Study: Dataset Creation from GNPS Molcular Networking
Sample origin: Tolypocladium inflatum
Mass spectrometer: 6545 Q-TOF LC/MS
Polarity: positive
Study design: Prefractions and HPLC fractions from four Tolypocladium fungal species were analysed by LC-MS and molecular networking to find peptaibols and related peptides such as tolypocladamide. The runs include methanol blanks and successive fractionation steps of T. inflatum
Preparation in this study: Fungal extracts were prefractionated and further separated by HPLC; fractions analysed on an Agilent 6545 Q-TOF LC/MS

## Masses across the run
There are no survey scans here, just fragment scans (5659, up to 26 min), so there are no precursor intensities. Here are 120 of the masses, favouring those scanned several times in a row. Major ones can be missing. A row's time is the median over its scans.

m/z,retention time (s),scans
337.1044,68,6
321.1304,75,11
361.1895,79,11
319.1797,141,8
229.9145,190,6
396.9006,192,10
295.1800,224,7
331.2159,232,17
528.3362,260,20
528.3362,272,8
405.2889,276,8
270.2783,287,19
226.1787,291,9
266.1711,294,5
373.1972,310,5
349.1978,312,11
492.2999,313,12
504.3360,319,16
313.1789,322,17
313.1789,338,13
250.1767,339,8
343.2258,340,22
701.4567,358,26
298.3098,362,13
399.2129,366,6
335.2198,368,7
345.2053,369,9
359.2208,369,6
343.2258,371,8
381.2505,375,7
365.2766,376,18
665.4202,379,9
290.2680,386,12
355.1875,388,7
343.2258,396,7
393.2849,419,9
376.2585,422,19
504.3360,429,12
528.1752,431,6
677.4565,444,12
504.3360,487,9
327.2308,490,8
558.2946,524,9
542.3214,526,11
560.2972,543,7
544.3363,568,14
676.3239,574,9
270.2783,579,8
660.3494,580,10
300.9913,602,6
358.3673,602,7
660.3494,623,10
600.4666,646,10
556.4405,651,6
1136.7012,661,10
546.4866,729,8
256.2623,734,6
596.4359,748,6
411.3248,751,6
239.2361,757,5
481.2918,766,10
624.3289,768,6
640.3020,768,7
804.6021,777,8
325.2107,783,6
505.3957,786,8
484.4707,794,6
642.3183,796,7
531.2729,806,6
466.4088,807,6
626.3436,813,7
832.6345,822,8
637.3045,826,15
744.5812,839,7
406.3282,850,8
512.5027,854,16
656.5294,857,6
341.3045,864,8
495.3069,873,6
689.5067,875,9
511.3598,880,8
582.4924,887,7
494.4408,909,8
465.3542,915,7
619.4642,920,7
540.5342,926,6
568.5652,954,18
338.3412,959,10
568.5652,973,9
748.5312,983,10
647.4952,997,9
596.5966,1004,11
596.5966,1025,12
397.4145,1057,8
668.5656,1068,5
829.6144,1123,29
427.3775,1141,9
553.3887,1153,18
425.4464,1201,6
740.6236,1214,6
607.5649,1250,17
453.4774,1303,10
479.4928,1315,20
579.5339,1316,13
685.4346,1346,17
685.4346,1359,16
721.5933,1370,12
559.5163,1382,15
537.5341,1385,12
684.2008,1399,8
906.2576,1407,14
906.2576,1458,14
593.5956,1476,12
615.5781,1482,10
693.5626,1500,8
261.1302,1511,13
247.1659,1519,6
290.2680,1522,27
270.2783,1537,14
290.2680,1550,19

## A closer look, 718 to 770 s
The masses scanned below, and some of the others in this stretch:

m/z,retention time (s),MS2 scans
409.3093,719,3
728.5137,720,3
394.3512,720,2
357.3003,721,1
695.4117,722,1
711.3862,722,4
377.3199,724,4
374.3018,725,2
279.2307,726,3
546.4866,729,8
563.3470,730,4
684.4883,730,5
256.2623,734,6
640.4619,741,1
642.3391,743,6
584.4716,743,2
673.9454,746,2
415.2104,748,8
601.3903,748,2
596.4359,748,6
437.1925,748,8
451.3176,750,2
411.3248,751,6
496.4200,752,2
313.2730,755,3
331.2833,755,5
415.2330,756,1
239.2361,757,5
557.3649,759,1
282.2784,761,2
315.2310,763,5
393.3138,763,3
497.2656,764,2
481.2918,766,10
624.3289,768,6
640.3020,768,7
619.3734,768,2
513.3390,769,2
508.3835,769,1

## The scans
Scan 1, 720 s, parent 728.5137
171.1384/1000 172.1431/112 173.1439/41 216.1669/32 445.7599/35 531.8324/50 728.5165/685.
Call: Ion formula probably C36H74NO13+. This scan alone may not settle the call.
Peaks: 171.1384 C10H19O2+; 728.5165 C36H74NO13+ (precursor)
Structure candidates for C36H70O13 [M+NH4]+, most likely first: CCCCC(CC)C(=O)OCCOCCOCCOCCOCCOCCOCCOCCOCCOCCOC(=O)C(CC)CCCC 0.20; something else 0.80

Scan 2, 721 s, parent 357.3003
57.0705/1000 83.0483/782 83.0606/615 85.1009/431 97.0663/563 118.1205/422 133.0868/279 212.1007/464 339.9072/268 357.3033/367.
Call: Small ions: 133.0868 C6H13O3+, 85.1009 C6H13+, 83.0606 C4H7N2+, 57.0705 C4H9+.

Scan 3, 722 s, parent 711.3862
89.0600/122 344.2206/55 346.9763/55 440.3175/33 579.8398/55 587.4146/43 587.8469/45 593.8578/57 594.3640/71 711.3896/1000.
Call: Small ions: 89.0600 C4H9O2+.

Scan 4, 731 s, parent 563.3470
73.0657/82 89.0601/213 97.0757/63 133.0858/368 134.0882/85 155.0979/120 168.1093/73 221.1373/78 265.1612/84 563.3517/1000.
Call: Small ions: 97.0757 C5H9N2+, 89.0601 C4H9O2+.

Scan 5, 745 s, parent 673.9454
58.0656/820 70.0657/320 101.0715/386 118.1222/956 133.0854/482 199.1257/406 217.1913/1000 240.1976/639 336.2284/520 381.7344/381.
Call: Small ions: 118.1222 C6H16NO+, 101.0715 C4H9N2O+, 70.0657 C4H8N+, 58.0656 C3H8N+.

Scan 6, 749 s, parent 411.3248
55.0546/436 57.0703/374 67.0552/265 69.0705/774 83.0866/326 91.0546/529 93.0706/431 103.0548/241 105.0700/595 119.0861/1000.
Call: Ion C28H43O2+, likely [M+H]+ of C28H42O2; structure open.
Peaks: 55.0546 C4H7+; 57.0703 C4H9+; 67.0552 C5H7+; 69.0705 C5H9+; 83.0866 C6H11+; 91.0546 C7H7+; 93.0706 C7H9+; 103.0548 C8H7+; 105.0700 C8H9+; 119.0861 C9H11+

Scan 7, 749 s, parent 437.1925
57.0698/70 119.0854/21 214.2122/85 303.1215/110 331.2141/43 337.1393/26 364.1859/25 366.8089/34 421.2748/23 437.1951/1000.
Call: Ion formula probably C24H30NaO6+.

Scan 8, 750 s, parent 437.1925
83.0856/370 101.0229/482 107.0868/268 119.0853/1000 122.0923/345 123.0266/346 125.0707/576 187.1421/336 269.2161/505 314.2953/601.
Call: Composition C24H30NaO6+; not identified further. This ion alone may not settle the call. Some main peaks are unassigned, so the spectrum may be mixed.

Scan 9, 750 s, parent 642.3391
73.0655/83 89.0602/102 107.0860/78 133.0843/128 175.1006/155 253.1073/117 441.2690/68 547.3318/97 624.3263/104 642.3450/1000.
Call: Small ions: 107.0860 C8H11+, 89.0602 C4H9O2+, 73.0655 C4H9O+.

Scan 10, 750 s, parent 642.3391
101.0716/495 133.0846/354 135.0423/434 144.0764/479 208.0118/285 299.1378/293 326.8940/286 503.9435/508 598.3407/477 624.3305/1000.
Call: Neutral losses: H2O to 624.3305. Small ions: 144.0764 C5H10N3O2+, 101.0716 C4H9N2O+.

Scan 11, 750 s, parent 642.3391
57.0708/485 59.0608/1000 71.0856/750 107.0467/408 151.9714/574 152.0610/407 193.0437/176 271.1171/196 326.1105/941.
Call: Small ions: 71.0856 C5H11+, 59.0608 C2H7N2+.

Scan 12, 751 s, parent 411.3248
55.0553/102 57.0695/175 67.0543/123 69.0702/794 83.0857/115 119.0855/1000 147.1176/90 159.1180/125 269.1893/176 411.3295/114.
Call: Ion formula probably C28H43O2+.
Peaks: 57.0695 C4H9+; 67.0543 C5H7+; 69.0702 C5H9+; 83.0857 C6H11+; 119.0855 C9H11+; 147.1176 C11H15+; 159.1180 C12H15+; 269.1893 C19H25O+; 411.3295 C28H43O2+ (precursor)
Structure candidates for C28H42O2 [M+H]+, most likely first: 2,6-ditert-butyl-4-(3,5-ditert-butyl-4-hydroxyphenyl)phenol, CC(C)(C)c1cc(-c2cc(C(C)(C)C)c(O)c(C(C)(C)C)c2)cc(C(C)(C)C)c1O 0.13; CCCC=C(CCC)CCC(=O)c1ccc(C(=O)CCC(=CCCC)CCC)cc1 0.05; 2,4-ditert-butyl-6-(3,5-ditert-butyl-2-hydroxyphenyl)phenol, CC(C)(C)c1cc(-c2cc(C(C)(C)C)cc(C(C)(C)C)c2O)c(O)c(C(C)(C)C)c1 0.05; something else 0.77

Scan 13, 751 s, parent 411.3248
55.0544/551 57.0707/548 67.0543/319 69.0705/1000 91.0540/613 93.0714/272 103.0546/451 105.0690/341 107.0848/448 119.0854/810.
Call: Composition C28H43O2+; not identified further. Likely class: Steroids and steroid derivatives.
Peaks: 55.0544 C4H7+; 57.0707 C4H9+; 67.0543 C5H7+; 69.0705 C5H9+; 91.0540 C7H7+; 103.0546 C8H7+; 105.0690 C8H9+; 107.0848 C8H11+; 119.0854 C9H11+
Structure candidates for C28H42O2 [M+H]+, most likely first: CC(C)C(C)C=CC(C)C1CCC2C3=CC(=O)C4(O)CC=CCC4(C)C3CCC21C 0.11; cyathisterone, CC(C)C(C)C=CC(C)C1CCC2C3=CC(=O)C4CC(=O)CCC4(C)C3CCC21C 0.07; something else 0.82

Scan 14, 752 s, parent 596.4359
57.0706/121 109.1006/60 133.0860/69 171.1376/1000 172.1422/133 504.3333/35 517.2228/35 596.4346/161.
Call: Ion C30H62NO10+, likely [M+NH4]+ of C30H58O10; structure open. This scan alone may not settle the call.
Peaks: 57.0706 C4H9+; 109.1006 C8H13+; 133.0860 C6H13O3+; 171.1376 C10H19O2+; 596.4346 C30H62NO10+ (precursor)
Structure candidates for C30H58O10 [M+NH4]+, most likely first: CCCCCCCC(=O)OCCOCCOCCOCCOCCOCCOCCOC(=O)CCCCCCC 0.47; CCCCCCCCCC(=O)OCCOCCOCCOCCOCCOCCOCCOC(=O)CCCCC 0.20; CCCCCCCC(=O)OCCOCCOCCOCCOCCOCCOCCOC(=O)C(CC)CCCC 0.04; something else 0.29

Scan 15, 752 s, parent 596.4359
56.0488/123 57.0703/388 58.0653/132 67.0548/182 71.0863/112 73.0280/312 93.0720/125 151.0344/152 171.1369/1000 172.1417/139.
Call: Ion C30H62NO10+, likely [M+NH4]+ of C30H58O10; structure open.

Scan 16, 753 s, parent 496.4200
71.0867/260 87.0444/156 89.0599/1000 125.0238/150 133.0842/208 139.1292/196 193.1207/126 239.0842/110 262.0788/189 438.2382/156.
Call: Ion C26H58NO7+, likely [M+NH4]+ of C26H54O7; structure open. This scan alone may not settle the call.
Peaks: 87.0444 C4H7O2+; 125.0238 C6H5O3+
Structure candidates for C26H54O7 [M+NH4]+, most likely first: 3,6,9,12,15,18-Hexaoxadotriacontan-1-ol, CCCCCCCCCCCCCCOCCOCCOCCOCCOCCOCCO 0.28; CCCCCCCCCCCCC(C)OCCOCCOCCOCCOCCOCCO (in silico) 0.05; something else 0.67

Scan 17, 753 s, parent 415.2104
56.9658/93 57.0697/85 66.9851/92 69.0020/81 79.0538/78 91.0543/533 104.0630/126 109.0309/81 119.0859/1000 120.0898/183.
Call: Composition C24H31O6+; not identified further.
Peaks: 57.0697 C4H9+; 79.0538 C6H7+; 91.0543 C7H7+; 104.0630 C8H8+•; 119.0859 C9H11+

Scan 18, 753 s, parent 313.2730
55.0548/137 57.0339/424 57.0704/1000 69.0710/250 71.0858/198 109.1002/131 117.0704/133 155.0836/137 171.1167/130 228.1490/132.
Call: Composition C19H37O3+; not identified further.
Peaks: 55.0548 C4H7+; 57.0339 C3H5O+; 57.0704 C4H9+; 69.0710 C5H9+; 71.0858 C5H11+; 117.0704 C9H9+

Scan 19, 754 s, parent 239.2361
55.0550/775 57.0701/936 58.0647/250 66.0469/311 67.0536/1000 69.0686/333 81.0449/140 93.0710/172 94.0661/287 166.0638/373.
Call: Composition C16H31O+; not identified further.
Peaks: 55.0550 C4H7+; 57.0701 C4H9+; 67.0536 C5H7+; 93.0710 C7H9+

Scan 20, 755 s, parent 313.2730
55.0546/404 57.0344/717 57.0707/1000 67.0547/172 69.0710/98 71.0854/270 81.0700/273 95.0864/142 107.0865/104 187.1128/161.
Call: Composition C19H37O3+; not identified further.
Peaks: 55.0546 C4H7+; 57.0344 C3H5O+; 57.0707 C4H9+; 67.0547 C5H7+; 71.0854 C5H11+; 81.0700 C6H9+; 95.0864 C7H11+; 107.0865 C8H11+
Structure candidates for C19H36O3 [M+H]+, most likely first: Glycidyl Palmitate, CCCCCCCCCCCCCCCC(=O)OCC1CO1 0.09; something else 0.91

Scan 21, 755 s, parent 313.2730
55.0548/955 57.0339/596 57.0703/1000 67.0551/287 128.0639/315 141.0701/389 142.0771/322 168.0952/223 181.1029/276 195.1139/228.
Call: Composition C19H37O3+; not identified further.

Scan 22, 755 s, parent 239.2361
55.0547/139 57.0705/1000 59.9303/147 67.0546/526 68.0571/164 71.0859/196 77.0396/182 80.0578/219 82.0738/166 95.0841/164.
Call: Composition C16H31O+; not identified further. This scan alone may not settle the call.
Peaks: 55.0547 C4H7+; 57.0705 C4H9+; 67.0546 C5H7+; 71.0859 C5H11+

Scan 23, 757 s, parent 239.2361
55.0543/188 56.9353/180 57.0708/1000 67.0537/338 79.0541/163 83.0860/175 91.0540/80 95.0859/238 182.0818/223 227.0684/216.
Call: Composition C16H31O+; not identified further.
Peaks: 55.0543 C4H7+; 57.0708 C4H9+; 67.0537 C5H7+; 79.0541 C6H7+; 83.0860 C6H11+; 95.0859 C7H11+

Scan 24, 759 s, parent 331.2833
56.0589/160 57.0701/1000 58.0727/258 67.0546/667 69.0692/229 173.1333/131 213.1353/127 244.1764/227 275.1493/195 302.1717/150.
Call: Ion C19H39O4+, likely [M+H]+ of C19H38O4; structure open.
Peaks: 57.0701 C4H9+; 67.0546 C5H7+; 69.0692 C5H9+; 173.1333 C13H17+

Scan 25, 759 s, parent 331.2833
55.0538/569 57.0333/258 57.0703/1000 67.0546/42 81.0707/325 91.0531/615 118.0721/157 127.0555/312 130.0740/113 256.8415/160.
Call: Ion formula probably C19H39O4+.
Peaks: 55.0538 C4H7+; 57.0333 C3H5O+; 57.0703 C4H9+; 67.0546 C5H7+; 81.0707 C6H9+

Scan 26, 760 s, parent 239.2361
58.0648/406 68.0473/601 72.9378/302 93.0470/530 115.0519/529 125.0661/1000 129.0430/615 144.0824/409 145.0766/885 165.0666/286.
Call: Composition C16H31O+; not identified further. This scan alone may not settle the call. Some main peaks are unassigned, so the spectrum may be mixed.

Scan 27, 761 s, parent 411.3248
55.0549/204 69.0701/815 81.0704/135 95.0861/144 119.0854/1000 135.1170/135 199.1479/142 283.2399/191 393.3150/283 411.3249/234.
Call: Composition C28H43O2+; not identified further.
Peaks: 55.0549 C4H7+; 69.0701 C5H9+; 81.0704 C6H9+; 95.0861 C7H11+; 119.0854 C9H11+; 135.1170 C10H15+; 199.1479 C15H19+; 393.3150 C28H41O+ (loss of H2O); 411.3249 C28H43O2+ (precursor)

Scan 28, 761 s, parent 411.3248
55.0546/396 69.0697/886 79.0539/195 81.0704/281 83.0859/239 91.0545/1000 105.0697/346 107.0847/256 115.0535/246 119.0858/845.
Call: Composition C28H43O2+; not identified further.
Peaks: 55.0546 C4H7+; 69.0697 C5H9+; 79.0539 C6H7+; 81.0704 C6H9+; 83.0859 C6H11+; 91.0545 C7H7+; 105.0697 C8H9+; 115.0535 C9H7+; 119.0858 C9H11+

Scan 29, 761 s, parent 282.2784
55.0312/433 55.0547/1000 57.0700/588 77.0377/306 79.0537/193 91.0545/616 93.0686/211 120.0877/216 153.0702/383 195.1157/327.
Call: Composition C18H36NO+; not identified further.
Peaks: 55.0547 C4H7+; 57.0700 C4H9+; 77.0377 C6H5+; 79.0537 C6H7+; 91.0545 C7H7+

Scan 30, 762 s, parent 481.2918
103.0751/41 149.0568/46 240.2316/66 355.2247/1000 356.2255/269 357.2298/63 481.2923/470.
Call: Ion C28H42NaO5+, likely [M+Na]+ of C28H42O5; structure open. Likely class: Prenol lipids.
Peaks: 103.0751 C5H11O2+; 149.0568 C7H10NaO2+; 355.2247 C21H32NaO3+; 481.2923 C28H42NaO5+ (precursor)

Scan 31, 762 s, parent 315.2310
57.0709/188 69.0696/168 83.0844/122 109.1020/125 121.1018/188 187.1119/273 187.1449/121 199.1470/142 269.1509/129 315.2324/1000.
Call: Composition C21H31O2+; not identified further.

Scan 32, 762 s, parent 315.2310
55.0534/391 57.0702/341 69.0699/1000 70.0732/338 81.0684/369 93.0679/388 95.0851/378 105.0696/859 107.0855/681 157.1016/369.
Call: Composition C21H31O2+; not identified further.
Peaks: 55.0534 C4H7+; 57.0702 C4H9+; 69.0699 C5H9+; 95.0851 C7H11+; 105.0696 C8H9+; 107.0855 C8H11+; 157.1016 C12H13+

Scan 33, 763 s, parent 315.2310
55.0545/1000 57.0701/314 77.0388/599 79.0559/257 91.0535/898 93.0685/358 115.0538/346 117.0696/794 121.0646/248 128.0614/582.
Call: Composition C21H31O2+; not identified further. This scan alone may not settle the call.
Peaks: 55.0545 C4H7+; 57.0701 C4H9+; 77.0388 C6H5+; 91.0535 C7H7+; 115.0538 C9H7+; 117.0696 C9H9+; 121.0646 C8H9O+; 128.0614 C10H8+•

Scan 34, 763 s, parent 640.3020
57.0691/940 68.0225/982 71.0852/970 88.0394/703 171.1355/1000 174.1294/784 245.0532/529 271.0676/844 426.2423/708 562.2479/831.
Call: Small ions: 88.0394 C3H6NO2+, 71.0852 C5H11+.

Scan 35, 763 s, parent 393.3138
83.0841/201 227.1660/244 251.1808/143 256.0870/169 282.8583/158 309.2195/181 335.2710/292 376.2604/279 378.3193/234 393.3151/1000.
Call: Ion formula probably C28H41O+. This ion alone may not settle the call.

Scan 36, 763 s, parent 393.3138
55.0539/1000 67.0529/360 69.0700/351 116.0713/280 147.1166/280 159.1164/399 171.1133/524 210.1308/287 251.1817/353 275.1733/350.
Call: Composition C28H41O+; not identified further. This ion alone may not settle the call.

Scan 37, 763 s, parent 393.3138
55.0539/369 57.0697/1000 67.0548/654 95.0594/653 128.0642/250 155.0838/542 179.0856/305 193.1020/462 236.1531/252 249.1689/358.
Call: Ion formula probably C28H41O+. This ion alone may not settle the call. Some main peaks are unassigned, so the spectrum may be mixed.

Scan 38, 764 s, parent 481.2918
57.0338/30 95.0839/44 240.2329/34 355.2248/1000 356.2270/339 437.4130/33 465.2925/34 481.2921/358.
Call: Ion C28H42NaO5+, likely [M+Na]+ of C28H42O5; structure open. Likely class: Prenol lipids.
Peaks: 355.2248 C21H32NaO3+; 481.2921 C28H42NaO5+ (precursor)

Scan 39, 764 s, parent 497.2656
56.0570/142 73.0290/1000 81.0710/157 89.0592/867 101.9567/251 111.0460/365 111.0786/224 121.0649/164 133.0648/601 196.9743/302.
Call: Comes out with scan 30, and together they fit one molecule, C28H42O5, as [M+Na]+ there and [M+K]+ here. From this scan alone: Small ions: 121.0649 C8H9O+, 89.0592 C4H9O2+, 73.0290 C3H5O2+.

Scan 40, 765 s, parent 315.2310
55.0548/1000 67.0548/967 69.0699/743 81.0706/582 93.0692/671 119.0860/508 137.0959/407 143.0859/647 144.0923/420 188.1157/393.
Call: Composition C21H31O2+; not identified further.
Peaks: 55.0548 C4H7+; 67.0548 C5H7+; 69.0699 C5H9+; 81.0706 C6H9+; 93.0692 C7H9+; 119.0860 C9H11+; 137.0959 C9H13O+; 143.0859 C11H11+

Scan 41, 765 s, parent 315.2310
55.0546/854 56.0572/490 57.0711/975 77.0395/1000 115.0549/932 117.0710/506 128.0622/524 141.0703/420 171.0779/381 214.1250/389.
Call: Ion formula probably C21H31O2+.
Peaks: 55.0546 C4H7+; 77.0395 C6H5+; 115.0549 C9H7+; 117.0710 C9H9+; 128.0622 C10H8+•; 141.0703 C11H9+

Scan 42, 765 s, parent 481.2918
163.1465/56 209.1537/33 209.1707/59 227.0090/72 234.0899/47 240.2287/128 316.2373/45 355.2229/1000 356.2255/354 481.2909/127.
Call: Ion formula probably C28H42NaO5+. This scan alone may not settle the call.

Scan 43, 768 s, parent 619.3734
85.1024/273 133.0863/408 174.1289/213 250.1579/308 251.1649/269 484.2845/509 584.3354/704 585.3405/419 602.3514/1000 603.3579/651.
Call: Ion formula probably C37H51N2O6+.
Peaks: 174.1289 C12H16N+; 251.1649 C15H23O3+; 484.2845 C32H38NO3+; 584.3354 C37H46NO5+ (loss of H2O + NH3); 603.3579 C37H49NO6+•

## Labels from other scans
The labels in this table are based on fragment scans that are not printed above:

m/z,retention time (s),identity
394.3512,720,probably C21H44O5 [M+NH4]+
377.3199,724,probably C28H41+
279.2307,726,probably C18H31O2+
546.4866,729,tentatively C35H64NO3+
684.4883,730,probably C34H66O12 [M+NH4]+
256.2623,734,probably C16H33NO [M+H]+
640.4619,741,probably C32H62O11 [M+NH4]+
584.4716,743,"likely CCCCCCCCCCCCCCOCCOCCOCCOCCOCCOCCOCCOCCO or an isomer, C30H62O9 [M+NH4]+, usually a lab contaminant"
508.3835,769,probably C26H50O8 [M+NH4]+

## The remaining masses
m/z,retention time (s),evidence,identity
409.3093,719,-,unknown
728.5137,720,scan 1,tentatively C36H74NO13+
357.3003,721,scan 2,unknown
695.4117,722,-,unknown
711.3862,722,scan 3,unknown
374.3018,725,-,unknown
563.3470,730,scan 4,unknown
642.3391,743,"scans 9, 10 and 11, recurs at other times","unknown (perhaps background, or a peak's tail)"
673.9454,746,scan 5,unknown
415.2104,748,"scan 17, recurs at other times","C24H31O6+ (perhaps background, or a peak's tail)"
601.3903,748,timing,probably [M+Na]+ of the molecule that gives 596.4359 (C30H58O10)
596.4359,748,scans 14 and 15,probably C30H58O10 [M+NH4]+
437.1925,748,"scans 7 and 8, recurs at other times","tentatively C24H30NaO6+ (perhaps background, or a peak's tail)"
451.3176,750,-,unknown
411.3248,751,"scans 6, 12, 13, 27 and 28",probably C28H42O2 [M+H]+
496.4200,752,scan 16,"probably C26H54O7 [M+NH4]+, in a PEG-type series, so probably a contaminant"
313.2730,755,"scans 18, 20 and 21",C19H37O3+
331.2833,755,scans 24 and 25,probably C19H38O4 [M+H]+
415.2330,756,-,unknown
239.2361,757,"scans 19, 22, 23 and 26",C16H31O+
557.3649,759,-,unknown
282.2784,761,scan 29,C18H36NO+
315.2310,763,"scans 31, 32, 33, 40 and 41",probably C21H31O2+
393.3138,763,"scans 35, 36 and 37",tentatively C28H41O+
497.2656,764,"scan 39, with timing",probably [M+K]+ of the molecule that gives 481.2918 (C28H42O5)
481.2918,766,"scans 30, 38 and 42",probably C28H42O5 [M+Na]+
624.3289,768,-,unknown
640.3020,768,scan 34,unknown
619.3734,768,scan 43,tentatively C37H51N2O6+
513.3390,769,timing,probably [M+Na]+ of the molecule that gives 508.3835 (C26H50O8)

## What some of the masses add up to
- At 748 s, 2 masses probably come from one molecule, C30H58O10: 596.4359 [M+NH4]+ and 601.3903 [M+Na]+.
- At 766 s, 2 masses probably come from one molecule, C28H42O5: 481.2918 [M+Na]+ and 497.2656 [M+K]+.
- At 769 s, 2 masses probably come from one molecule, C26H50O8: 508.3835 [M+NH4]+ and 513.3390 [M+Na]+.